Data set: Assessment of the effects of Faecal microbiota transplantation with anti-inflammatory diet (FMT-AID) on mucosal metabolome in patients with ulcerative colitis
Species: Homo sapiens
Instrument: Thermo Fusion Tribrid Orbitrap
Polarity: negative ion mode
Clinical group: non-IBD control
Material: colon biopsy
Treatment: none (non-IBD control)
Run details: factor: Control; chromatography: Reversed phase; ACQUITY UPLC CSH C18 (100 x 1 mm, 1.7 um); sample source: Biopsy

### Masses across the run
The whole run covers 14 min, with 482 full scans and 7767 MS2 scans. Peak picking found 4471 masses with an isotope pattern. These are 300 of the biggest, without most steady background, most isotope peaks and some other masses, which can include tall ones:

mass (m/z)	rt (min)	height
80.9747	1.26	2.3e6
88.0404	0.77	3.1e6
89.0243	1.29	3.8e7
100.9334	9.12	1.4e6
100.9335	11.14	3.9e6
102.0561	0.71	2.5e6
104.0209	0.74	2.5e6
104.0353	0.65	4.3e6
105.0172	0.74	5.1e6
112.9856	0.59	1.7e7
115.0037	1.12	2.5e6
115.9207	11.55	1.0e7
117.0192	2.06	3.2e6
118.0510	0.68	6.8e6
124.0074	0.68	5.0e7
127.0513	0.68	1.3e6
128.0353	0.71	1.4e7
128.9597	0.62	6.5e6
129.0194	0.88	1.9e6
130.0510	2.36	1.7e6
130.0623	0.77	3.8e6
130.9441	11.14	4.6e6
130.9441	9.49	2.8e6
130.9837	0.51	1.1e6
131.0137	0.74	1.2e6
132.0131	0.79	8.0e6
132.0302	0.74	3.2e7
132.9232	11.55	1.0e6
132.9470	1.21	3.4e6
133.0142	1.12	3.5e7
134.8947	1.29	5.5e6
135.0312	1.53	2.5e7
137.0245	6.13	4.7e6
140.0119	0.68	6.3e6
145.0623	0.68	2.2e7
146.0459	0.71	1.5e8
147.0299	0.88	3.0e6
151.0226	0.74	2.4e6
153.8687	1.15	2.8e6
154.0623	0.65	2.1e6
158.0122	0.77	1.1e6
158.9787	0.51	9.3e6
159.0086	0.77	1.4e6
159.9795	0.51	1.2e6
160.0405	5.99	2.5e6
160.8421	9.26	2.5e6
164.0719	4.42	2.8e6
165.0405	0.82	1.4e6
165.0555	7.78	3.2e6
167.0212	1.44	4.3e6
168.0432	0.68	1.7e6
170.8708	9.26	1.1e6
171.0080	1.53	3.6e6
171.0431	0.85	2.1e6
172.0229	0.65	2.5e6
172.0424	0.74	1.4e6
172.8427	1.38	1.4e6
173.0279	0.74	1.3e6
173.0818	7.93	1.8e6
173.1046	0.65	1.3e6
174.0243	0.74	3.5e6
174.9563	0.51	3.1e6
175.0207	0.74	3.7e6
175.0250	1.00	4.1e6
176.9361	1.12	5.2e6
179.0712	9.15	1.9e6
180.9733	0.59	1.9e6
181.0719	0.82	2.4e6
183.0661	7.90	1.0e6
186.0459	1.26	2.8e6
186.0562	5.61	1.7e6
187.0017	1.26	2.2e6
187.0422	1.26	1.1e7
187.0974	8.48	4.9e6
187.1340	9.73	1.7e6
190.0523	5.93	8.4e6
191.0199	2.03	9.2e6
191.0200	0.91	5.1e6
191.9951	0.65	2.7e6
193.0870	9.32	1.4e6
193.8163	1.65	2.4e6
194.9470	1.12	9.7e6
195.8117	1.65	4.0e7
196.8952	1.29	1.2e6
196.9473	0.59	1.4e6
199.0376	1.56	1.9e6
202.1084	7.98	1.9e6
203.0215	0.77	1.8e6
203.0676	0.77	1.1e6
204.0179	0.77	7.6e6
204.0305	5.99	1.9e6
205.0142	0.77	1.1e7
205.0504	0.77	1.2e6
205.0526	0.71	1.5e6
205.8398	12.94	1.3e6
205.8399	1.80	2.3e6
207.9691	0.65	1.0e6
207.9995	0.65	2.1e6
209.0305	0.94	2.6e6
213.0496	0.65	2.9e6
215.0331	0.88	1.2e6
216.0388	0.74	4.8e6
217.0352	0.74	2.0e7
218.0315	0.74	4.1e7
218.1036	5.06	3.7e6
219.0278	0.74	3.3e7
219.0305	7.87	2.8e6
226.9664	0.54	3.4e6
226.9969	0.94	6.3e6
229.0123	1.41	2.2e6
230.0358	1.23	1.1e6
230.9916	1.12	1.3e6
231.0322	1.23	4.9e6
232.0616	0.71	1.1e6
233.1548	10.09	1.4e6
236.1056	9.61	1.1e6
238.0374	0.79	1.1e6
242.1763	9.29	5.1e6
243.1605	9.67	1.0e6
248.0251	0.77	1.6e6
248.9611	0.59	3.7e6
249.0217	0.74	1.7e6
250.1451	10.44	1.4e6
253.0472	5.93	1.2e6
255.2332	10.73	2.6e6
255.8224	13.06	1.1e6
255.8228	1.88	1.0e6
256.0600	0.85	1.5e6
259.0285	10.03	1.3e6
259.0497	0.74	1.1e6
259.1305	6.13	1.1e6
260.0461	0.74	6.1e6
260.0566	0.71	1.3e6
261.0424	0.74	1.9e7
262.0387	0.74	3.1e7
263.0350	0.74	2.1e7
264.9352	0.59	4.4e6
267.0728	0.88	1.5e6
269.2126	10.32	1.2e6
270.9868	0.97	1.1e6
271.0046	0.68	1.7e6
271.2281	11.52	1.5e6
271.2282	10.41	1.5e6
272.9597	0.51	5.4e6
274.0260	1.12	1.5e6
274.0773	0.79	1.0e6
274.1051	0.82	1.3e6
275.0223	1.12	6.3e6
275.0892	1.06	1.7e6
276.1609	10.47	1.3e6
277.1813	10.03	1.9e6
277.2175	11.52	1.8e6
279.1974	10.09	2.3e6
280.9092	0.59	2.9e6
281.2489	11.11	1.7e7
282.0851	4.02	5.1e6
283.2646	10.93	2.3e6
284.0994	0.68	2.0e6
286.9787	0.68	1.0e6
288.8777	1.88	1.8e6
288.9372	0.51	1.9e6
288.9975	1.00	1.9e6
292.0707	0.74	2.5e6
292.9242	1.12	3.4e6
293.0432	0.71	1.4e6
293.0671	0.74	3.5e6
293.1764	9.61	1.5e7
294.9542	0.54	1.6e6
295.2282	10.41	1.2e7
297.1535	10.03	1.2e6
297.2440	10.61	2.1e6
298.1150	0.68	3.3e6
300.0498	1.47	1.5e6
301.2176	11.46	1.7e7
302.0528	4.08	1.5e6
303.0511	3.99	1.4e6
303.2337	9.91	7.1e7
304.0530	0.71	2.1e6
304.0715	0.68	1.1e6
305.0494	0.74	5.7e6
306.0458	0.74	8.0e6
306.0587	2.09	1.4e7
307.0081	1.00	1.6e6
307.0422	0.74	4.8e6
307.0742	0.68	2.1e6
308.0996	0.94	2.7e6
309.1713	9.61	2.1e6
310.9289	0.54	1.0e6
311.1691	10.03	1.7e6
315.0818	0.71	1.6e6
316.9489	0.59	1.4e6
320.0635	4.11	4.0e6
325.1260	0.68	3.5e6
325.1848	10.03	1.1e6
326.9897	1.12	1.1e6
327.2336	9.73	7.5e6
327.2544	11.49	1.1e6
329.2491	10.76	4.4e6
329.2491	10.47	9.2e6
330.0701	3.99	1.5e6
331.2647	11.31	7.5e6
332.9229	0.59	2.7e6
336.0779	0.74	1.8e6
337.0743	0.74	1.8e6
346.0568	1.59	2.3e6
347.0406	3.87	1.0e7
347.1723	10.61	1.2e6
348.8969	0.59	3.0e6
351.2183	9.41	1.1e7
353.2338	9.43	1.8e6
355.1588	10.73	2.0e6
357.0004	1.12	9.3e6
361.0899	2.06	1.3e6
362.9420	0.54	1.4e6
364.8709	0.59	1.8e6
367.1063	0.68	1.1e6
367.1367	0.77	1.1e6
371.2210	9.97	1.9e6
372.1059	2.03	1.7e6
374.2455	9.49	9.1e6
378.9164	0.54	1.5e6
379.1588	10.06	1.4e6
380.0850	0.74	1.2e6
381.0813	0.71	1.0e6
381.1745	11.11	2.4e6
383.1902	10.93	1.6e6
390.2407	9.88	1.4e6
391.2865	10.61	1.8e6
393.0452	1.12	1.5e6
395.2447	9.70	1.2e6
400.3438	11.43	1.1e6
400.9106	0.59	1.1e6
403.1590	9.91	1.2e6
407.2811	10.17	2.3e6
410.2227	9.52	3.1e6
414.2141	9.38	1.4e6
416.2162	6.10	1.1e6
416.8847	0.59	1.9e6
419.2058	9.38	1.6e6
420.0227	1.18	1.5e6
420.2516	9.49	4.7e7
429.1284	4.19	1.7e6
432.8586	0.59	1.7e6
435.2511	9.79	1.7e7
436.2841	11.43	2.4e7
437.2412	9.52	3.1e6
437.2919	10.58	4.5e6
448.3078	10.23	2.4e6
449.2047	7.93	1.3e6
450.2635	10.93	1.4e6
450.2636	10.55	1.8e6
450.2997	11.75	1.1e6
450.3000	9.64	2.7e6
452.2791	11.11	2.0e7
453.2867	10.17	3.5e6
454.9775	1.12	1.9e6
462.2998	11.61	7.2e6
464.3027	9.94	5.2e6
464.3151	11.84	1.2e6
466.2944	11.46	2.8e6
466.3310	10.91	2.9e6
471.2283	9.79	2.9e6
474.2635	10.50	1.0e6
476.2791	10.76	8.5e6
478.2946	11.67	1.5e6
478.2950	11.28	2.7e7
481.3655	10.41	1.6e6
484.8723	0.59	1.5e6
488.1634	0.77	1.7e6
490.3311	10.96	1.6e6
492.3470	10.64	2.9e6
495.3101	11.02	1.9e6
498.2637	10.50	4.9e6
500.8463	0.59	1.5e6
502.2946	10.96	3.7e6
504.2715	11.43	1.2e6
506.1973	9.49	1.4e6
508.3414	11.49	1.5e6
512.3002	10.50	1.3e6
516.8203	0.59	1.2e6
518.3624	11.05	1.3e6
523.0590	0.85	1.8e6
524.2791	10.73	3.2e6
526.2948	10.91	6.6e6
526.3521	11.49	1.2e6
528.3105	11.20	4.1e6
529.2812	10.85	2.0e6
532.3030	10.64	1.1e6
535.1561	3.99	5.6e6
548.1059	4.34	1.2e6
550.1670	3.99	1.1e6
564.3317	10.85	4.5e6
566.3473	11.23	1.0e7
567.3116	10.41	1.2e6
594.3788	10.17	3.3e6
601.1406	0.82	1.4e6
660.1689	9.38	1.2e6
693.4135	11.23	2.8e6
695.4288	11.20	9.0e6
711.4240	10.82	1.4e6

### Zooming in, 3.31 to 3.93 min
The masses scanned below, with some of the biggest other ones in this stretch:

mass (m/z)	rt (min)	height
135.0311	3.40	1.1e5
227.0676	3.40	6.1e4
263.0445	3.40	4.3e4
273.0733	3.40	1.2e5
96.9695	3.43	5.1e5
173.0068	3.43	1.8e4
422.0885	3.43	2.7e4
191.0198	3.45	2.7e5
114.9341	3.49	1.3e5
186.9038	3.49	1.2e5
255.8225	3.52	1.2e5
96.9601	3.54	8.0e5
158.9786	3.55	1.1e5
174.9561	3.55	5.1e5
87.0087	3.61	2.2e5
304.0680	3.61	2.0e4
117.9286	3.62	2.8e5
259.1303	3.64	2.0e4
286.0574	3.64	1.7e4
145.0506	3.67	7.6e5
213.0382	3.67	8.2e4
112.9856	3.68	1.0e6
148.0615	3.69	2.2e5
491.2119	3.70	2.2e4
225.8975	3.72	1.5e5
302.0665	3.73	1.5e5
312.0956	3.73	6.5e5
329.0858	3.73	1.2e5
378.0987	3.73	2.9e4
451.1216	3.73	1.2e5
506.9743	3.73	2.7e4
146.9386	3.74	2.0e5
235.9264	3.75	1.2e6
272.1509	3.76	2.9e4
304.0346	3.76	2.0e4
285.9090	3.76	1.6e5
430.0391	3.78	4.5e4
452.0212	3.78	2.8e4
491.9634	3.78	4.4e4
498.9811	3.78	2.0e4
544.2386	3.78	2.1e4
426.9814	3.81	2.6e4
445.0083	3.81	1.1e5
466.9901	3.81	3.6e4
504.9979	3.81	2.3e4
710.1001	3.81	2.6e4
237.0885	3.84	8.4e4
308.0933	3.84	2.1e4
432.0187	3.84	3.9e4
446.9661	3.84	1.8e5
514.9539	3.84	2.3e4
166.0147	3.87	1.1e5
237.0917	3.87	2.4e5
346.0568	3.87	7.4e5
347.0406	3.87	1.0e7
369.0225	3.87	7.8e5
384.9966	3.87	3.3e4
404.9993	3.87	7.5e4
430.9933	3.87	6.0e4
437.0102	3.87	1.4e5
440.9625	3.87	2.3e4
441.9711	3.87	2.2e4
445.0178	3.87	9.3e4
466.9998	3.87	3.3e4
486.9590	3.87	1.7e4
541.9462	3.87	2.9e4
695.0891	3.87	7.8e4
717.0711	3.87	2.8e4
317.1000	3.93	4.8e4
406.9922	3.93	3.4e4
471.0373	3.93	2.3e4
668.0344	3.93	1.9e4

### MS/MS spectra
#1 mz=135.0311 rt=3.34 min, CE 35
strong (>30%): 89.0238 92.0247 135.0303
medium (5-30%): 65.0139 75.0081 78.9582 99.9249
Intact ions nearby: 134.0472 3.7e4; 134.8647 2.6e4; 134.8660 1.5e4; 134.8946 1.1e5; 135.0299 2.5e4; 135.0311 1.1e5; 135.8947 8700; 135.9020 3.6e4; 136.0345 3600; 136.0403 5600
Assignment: Composition C5H3N4O-; not identified further. This scan alone may not settle the call. The spectrum may be mixed.

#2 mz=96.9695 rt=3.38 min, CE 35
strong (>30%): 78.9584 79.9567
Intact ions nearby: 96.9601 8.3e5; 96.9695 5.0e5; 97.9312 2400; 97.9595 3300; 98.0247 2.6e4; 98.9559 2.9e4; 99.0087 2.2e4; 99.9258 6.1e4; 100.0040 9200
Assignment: Composition H2O4P-; not identified further. May be an in-source fragment. Confidence 0.96. The spectrum may be mixed.
Peak assignments:
78.9584 O3P- loss of H2O

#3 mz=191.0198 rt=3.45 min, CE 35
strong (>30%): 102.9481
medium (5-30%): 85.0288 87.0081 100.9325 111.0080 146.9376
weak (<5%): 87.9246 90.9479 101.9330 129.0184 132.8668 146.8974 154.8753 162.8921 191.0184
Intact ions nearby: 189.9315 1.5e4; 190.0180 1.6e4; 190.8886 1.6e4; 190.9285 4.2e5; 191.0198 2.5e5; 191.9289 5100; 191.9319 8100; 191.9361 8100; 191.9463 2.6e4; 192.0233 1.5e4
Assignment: Composition C6H7O7-; not identified further. Some main peaks are unassigned, so the spectrum may be mixed. The spectrum may be mixed.

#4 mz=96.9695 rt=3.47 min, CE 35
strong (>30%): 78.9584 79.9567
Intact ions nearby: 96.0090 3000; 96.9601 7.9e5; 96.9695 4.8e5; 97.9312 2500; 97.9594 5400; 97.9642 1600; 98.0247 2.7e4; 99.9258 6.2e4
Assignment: Composition H2O4P-; not identified further. May be an in-source fragment. Confidence 0.95. The spectrum may be mixed.
Peak assignments:
78.9584 O3P- loss of H2O

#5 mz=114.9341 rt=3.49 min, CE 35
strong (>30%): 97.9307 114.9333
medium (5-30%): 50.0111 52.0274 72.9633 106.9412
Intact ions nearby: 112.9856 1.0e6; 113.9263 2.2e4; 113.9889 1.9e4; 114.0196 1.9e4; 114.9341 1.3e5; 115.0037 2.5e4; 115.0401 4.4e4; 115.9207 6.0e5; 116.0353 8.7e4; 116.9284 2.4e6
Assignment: Likely inorganic or metal-containing ion. Confidence 0.65.

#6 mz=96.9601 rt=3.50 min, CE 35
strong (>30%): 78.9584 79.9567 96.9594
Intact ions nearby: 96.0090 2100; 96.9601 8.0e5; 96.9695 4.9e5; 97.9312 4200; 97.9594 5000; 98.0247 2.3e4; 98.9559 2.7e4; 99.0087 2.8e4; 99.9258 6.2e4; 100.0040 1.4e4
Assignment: Composition HO4S-; not identified further. May be an in-source fragment.

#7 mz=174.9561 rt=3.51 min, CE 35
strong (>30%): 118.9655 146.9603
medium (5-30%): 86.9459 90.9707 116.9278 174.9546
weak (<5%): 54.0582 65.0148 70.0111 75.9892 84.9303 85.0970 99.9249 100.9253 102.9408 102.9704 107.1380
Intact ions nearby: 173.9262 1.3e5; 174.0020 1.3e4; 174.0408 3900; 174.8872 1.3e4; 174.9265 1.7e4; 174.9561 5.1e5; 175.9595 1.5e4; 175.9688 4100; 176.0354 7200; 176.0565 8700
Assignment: Probably not a sample metabolite as such: calcium adduct ion, CaC3H3O6-. Confidence 0.89.

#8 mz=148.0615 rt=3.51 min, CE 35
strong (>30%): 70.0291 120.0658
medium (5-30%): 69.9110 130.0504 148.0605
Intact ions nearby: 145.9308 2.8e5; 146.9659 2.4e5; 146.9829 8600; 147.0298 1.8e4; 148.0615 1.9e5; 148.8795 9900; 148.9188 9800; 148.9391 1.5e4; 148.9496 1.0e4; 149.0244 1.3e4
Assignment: Best ion formula, uncertain: C5H10NO4-. Confidence 0.78.
Ranked candidates for C5H11NO4 [M-H]-:
0.36 N-[1,3-dihydroxy-2-(hydroxymethyl)propan-2-yl]formamide, O=CNC(CO)(CO)CO
0.10 N-(2,3,4-trihydroxybutyl)formamide, O=CNCC(O)C(O)CO
0.04 N-(1,3,4-trihydroxybutan-2-yl)formamide, O=CNC(CO)C(O)CO
0.50 something else
Peak assignments:
148.0605 C5H10NO4- (precursor)
130.0504 C5H8NO3- loss of H2O
120.0658 C4H10NO3- loss of CO
70.0291 C3H4NO- loss of C2H6O3

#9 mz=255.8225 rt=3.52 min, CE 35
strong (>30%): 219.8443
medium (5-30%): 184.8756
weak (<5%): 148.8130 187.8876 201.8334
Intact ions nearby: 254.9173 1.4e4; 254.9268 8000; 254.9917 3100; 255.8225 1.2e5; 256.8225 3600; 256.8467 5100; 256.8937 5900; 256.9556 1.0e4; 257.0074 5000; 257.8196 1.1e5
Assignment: Likely inorganic or metal-containing ion. Confidence 0.80.

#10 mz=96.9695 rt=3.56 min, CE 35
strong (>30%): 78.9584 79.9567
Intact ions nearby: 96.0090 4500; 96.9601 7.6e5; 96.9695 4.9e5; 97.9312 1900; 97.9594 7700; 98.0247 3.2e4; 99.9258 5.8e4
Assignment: Composition H2O4P-; not identified further. May be an in-source fragment. Confidence 0.95. The spectrum may be mixed.
Peak assignments:
78.9584 O3P- loss of H2O

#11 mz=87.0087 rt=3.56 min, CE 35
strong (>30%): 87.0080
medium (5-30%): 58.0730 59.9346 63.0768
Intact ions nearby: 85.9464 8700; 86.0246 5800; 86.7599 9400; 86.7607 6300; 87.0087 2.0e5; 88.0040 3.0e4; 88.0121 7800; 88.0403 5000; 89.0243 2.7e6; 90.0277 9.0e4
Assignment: Best ion formula, uncertain: C3H3O3-. Another ion of the same compound would help confirm this.

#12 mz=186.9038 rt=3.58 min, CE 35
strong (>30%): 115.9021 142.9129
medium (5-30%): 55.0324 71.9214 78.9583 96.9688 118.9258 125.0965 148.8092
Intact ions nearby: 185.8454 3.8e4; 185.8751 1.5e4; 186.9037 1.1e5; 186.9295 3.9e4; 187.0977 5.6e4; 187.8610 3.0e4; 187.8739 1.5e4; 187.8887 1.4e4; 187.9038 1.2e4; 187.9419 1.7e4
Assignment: Likely inorganic or metal-containing ion. Confidence 0.80. The spectrum may be mixed.

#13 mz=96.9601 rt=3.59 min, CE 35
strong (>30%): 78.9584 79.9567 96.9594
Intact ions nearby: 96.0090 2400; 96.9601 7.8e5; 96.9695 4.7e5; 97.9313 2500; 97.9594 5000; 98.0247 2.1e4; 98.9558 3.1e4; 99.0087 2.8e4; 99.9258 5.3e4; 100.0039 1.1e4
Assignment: Composition HO4S-; not identified further. May be an in-source fragment.

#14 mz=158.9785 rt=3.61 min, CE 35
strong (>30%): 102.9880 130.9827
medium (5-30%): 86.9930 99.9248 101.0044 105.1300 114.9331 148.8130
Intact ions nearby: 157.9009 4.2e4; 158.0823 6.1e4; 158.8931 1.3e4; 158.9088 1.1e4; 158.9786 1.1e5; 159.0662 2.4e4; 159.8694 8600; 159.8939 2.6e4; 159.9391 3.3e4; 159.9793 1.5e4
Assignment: Probably not a sample metabolite as such: magnesium adduct ion, MgC3H3O6-. Confidence 0.86.

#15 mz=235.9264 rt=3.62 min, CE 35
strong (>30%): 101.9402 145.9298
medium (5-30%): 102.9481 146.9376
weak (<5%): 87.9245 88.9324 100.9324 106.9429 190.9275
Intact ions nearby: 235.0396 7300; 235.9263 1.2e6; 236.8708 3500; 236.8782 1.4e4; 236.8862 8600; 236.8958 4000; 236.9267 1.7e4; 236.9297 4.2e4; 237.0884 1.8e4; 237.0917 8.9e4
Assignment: Likely inorganic or metal-containing ion. Confidence 0.80.

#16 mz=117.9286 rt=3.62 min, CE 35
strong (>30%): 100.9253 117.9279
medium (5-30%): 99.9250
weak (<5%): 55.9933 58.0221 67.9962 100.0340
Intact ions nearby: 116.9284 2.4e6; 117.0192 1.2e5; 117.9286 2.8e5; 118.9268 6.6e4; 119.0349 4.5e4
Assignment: Likely inorganic or metal-containing ion. This scan alone may not settle the call. Confidence 0.78.

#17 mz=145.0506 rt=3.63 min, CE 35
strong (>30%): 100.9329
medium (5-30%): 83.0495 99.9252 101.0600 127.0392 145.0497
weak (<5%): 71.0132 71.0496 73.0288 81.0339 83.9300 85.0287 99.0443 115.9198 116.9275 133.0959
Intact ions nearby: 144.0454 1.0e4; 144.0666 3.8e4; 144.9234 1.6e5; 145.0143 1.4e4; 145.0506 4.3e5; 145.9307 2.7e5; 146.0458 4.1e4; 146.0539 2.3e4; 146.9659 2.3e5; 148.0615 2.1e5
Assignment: Composition C6H9O4-; not identified further. Some main peaks are unassigned, so the spectrum may be mixed.

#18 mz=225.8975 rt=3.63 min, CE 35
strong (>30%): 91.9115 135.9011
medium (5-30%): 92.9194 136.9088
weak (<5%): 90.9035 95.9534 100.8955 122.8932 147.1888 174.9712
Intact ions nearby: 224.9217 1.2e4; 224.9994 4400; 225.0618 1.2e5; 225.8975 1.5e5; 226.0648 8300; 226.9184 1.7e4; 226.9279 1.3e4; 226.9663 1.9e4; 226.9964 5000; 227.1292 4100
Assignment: Likely inorganic or metal-containing ion. Confidence 0.80.

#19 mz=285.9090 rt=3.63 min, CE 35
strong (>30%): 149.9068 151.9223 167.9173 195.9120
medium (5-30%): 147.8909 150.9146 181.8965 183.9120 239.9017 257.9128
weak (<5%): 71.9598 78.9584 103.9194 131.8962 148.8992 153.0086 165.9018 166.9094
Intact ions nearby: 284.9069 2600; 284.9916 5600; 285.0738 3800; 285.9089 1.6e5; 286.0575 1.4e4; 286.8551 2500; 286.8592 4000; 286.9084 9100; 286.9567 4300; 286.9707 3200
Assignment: Likely inorganic or metal-containing ion. Confidence 0.80.

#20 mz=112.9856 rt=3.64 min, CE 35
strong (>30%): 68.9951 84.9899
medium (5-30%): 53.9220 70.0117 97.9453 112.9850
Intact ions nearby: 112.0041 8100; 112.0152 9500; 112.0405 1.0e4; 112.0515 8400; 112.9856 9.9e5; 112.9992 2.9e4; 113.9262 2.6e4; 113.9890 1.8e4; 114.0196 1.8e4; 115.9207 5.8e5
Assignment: Likely formula C2HF3O2 ([M-H]-, ion C2F3O2-). Confidence 0.92. Class: Carboxylic acids and derivatives.
Ranked candidates for C2HF3O2 [M-H]-:
0.41 Trifluoroacetic acid, O=C(O)C(F)(F)F
0.19 2,2-difluoro-2-hydroxyacetyl fluoride, O=C(F)C(O)(F)F
0.40 something else
Peak assignments:
112.9850 C2F3O2- (precursor)
84.9899 CF3O- loss of CO
68.9951 CF3- loss of CO2

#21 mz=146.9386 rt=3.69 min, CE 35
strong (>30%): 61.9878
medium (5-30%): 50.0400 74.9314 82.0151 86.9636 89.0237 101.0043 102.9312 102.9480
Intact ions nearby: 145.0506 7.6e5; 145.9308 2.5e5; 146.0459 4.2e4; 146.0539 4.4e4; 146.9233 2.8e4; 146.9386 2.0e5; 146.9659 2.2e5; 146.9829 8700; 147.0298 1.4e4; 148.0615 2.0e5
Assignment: Unassigned. The spectrum may be mixed.

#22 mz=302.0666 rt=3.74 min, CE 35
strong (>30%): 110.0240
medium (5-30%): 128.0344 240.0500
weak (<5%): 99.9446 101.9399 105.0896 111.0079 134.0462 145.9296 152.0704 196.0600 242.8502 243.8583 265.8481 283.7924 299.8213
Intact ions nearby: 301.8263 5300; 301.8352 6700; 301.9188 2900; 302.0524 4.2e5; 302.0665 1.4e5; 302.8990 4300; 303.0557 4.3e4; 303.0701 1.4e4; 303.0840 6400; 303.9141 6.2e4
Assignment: Best ion formula, uncertain: C10H13ClN5O4-. Another ion of the same compound would help confirm this. Confidence 0.74. The spectrum may be mixed.
Peak assignments:
134.0462 C5H4N5-
128.0344 C5H6NO3-
110.0240 C5H4NO2-

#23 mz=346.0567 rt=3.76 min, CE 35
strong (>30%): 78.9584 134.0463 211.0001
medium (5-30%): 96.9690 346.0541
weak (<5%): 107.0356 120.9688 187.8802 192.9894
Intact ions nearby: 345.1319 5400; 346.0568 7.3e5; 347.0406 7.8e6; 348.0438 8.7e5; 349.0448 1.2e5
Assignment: Neutral formula C10H14N5O7P ([M-H]-); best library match 3'-AMP, SMILES Nc1ncnc2c1ncn2C1OC(CO)C(OP(=O)(O)O)C1O. No standard was run, so an isomer is possible. Belongs to Ribonucleoside 3'-phosphates.
Peak assignments:
346.0541 C10H13N5O7P- (precursor)
211.0001 C5H8O7P- (piece *C1OC(CO)C(OP(=O)(O)O)C1O)
134.0463 C5H4N5- deprotonated adenine
120.9688 C2H2O4P-
107.0356 C4H3N4-
96.9690 H2O4P- dihydrogen phosphate
78.9584 O3P- metaphosphate

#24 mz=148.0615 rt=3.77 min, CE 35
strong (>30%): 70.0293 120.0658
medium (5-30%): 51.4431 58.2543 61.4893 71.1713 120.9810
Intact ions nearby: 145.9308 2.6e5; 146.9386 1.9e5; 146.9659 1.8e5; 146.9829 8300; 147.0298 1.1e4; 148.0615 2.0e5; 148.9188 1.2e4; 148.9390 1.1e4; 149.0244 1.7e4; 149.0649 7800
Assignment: Best ion formula, uncertain: C5H10NO4-. Confidence 0.88.
Peak assignments:
120.0658 C4H10NO3- loss of CO
70.0293 C3H4NO- loss of C2H6O3

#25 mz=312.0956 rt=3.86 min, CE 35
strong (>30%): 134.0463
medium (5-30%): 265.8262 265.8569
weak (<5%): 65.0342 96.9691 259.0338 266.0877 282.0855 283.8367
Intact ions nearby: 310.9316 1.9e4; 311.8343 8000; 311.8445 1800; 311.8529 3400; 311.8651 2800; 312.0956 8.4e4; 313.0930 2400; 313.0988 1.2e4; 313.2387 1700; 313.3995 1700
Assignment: Appears at about the same time as scan 22, and together they fit one molecule, C10H13N5O4, as [M+Cl]- there and [M+HCOO]- here. Tentatively Adenosine, Nc1ncnc2c1ncn2C1OC(CO)C(O)C1O (C10H13N5O4, [M+HCOO]-). Confidence 0.50. Class: Purine nucleosides.
Ranked candidates for C10H13N5O4 [M+HCOO]-:
0.50 Adenosine, Nc1ncnc2c1ncn2C1OC(CO)C(O)C1O
0.06 Nc1nncc2c1ncn2C1OC(CO)C(O)C1O
0.04 5-[(6-aminopurin-9-yl)methyl]oxolane-2,3,4-triol, Nc1ncnc2c1ncn2CC1OC(O)C(O)C1O
0.03 4-(6-aminopurin-9-yl)-2-(hydroxymethyl)oxolane-3,4-diol, Nc1ncnc2c1ncn2C1(O)COC(CO)C1O
0.03 2-(hydroxymethyl)-5-(2-imino-1H-purin-9-yl)oxolane-3,4-diol, N=c1nc2c(c[nH]1)ncn2C1OC(CO)C(O)C1O
0.34 something else
Peak assignments:
266.0877 C10H12N5O4- loss of CH2O2
134.0463 C5H4N5-

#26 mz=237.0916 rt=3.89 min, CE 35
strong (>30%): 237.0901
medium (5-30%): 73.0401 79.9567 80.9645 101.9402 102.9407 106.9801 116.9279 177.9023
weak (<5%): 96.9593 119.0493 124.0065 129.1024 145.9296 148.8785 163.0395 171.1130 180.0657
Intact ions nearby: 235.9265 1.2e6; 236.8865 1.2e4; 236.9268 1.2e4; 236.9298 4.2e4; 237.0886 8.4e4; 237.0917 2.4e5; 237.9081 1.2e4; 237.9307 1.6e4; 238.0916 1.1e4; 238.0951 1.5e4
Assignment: Likely formula C8H18N2O4S ([M-H]-, ion C8H17N2O4S-). Confidence 0.94. Class: Carboxylic acids and derivatives.
Peak assignments:
237.0901 C8H17N2O4S- (precursor)
171.1130 C8H15N2O2- loss of H2O2S
129.1024 C6H13N2O-
124.0065 C2H6NO3S-
119.0493 C8H7O-
106.9801 C2H3O3S-
96.9593 HO4S-
80.9645 HO3S-
73.0401 C2H5N2O-

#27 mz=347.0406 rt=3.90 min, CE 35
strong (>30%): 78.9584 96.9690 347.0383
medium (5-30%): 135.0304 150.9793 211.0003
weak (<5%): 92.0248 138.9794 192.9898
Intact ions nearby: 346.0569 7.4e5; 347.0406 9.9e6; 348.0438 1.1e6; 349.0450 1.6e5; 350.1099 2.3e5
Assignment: [M-H]-, C10H13N4O8P, O=c1[nH]cnc2c1ncn2C1OC(COP(=O)(O)O)C(O)C1O, Inosine-5'-monophosphate [level 2]. (Purine nucleotides).
Peak assignments:
347.0383 C10H12N4O8P- (precursor)
211.0003 C5H8O7P- (piece *C1OC(COP(=O)(O)O)C(O)C1O)
192.9898 C5H6O6P-
150.9793 C3H4O5P-
138.9794 C2H4O5P-
135.0304 C5H3N4O- (piece *n1cnc2c(=O)[nH]cnc21)
96.9690 H2O4P- dihydrogen phosphate
92.0248 C4H2N3-
78.9584 O3P- metaphosphate

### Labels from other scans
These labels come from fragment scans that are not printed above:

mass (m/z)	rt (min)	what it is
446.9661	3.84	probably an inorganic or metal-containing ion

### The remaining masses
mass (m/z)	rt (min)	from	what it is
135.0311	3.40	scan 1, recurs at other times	probably C5H3N4O- (the spectrum may be mixed) (perhaps background, or a peak's tail)
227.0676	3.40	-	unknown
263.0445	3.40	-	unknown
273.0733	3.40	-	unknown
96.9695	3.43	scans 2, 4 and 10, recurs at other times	probably H2O4P- (the spectrum may be mixed) (perhaps background, or a peak's tail)
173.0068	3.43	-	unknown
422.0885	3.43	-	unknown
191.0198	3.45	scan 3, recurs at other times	probably C6H7O7- (the spectrum may be mixed) (perhaps background, or a peak's tail)
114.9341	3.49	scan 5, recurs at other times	probably an inorganic or metal-containing ion (perhaps background, or a peak's tail)
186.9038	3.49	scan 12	probably an inorganic or metal-containing ion
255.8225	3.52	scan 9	probably an inorganic or metal-containing ion
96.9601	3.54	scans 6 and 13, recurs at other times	probably HO4S- (perhaps background, or a peak's tail)
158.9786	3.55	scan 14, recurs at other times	probably a magnesium adduct ion (perhaps background, or a peak's tail)
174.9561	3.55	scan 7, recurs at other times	probably a calcium adduct ion (perhaps background, or a peak's tail)
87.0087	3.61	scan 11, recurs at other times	tentatively C3H3O3- (perhaps background, or a peak's tail)
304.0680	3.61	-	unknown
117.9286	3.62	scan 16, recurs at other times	probably an inorganic or metal-containing ion (perhaps background, or a peak's tail)
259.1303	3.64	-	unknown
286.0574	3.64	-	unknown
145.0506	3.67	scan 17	probably C6H9O4- (the spectrum may be mixed)
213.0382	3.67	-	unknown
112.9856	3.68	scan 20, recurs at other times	probably C2HF3O2 [M-H]- (perhaps background, or a peak's tail)
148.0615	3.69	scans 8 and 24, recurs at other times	tentatively C5H10NO4- (perhaps background, or a peak's tail)
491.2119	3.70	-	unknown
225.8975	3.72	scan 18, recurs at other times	probably an inorganic or metal-containing ion (perhaps background, or a peak's tail)
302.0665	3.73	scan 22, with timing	probably [M+Cl]- of the molecule that gives 312.0956 (tentatively Adenosine)
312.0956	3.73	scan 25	tentatively Adenosine, C10H13N5O4 [M+HCOO]-
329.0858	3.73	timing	probably [M+NO3]- of the molecule that gives 312.0956 (tentatively Adenosine)
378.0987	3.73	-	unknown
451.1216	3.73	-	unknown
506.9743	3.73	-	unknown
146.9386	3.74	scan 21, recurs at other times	unknown (perhaps background, or a peak's tail)
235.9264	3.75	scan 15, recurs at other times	probably an inorganic or metal-containing ion (perhaps background, or a peak's tail)
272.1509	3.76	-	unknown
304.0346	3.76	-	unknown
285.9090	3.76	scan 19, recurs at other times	probably an inorganic or metal-containing ion (perhaps background, or a peak's tail)
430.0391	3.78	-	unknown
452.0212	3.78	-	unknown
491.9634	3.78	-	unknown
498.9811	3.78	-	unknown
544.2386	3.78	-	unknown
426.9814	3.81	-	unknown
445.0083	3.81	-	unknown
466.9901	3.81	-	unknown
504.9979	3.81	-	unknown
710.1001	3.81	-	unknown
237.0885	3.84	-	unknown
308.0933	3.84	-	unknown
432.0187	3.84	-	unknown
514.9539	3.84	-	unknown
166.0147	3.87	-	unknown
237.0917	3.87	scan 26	probably C8H18N2O4S [M-H]-
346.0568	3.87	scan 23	putatively 3'-AMP, C10H14N5O7P [M-H]-
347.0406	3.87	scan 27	putatively Inosine-5'-monophosphate, C10H13N4O8P [M-H]-
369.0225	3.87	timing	probably [M+Na-2H]- of the molecule that gives 347.0406 (putatively Inosine-5'-monophosphate)
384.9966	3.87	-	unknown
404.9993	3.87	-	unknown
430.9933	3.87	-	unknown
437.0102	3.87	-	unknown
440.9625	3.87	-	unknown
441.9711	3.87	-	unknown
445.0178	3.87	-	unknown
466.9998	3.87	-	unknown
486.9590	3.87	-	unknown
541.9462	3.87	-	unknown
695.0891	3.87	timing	probably [2M-H]- of the molecule that gives 347.0406 (putatively Inosine-5'-monophosphate)
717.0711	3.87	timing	probably [2M+Na-2H]- of the molecule that gives 347.0406 (putatively Inosine-5'-monophosphate)
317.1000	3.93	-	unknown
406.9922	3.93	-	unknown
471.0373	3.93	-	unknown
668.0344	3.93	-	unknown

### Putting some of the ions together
- At 3.73 min, 3 masses probably come from one molecule, tentatively Adenosine (C10H13N5O4): 312.0956 [M+HCOO]-, 302.0665 [M+Cl]- and 329.0858 [M+NO3]-.
- At 3.87 min, 4 masses probably come from one molecule, putatively Inosine-5'-monophosphate (C10H13N4O8P): 347.0406 [M-H]-, 369.0225 [M+Na-2H]-, 695.0891 [2M-H]- and 717.0711 [2M+Na-2H]-.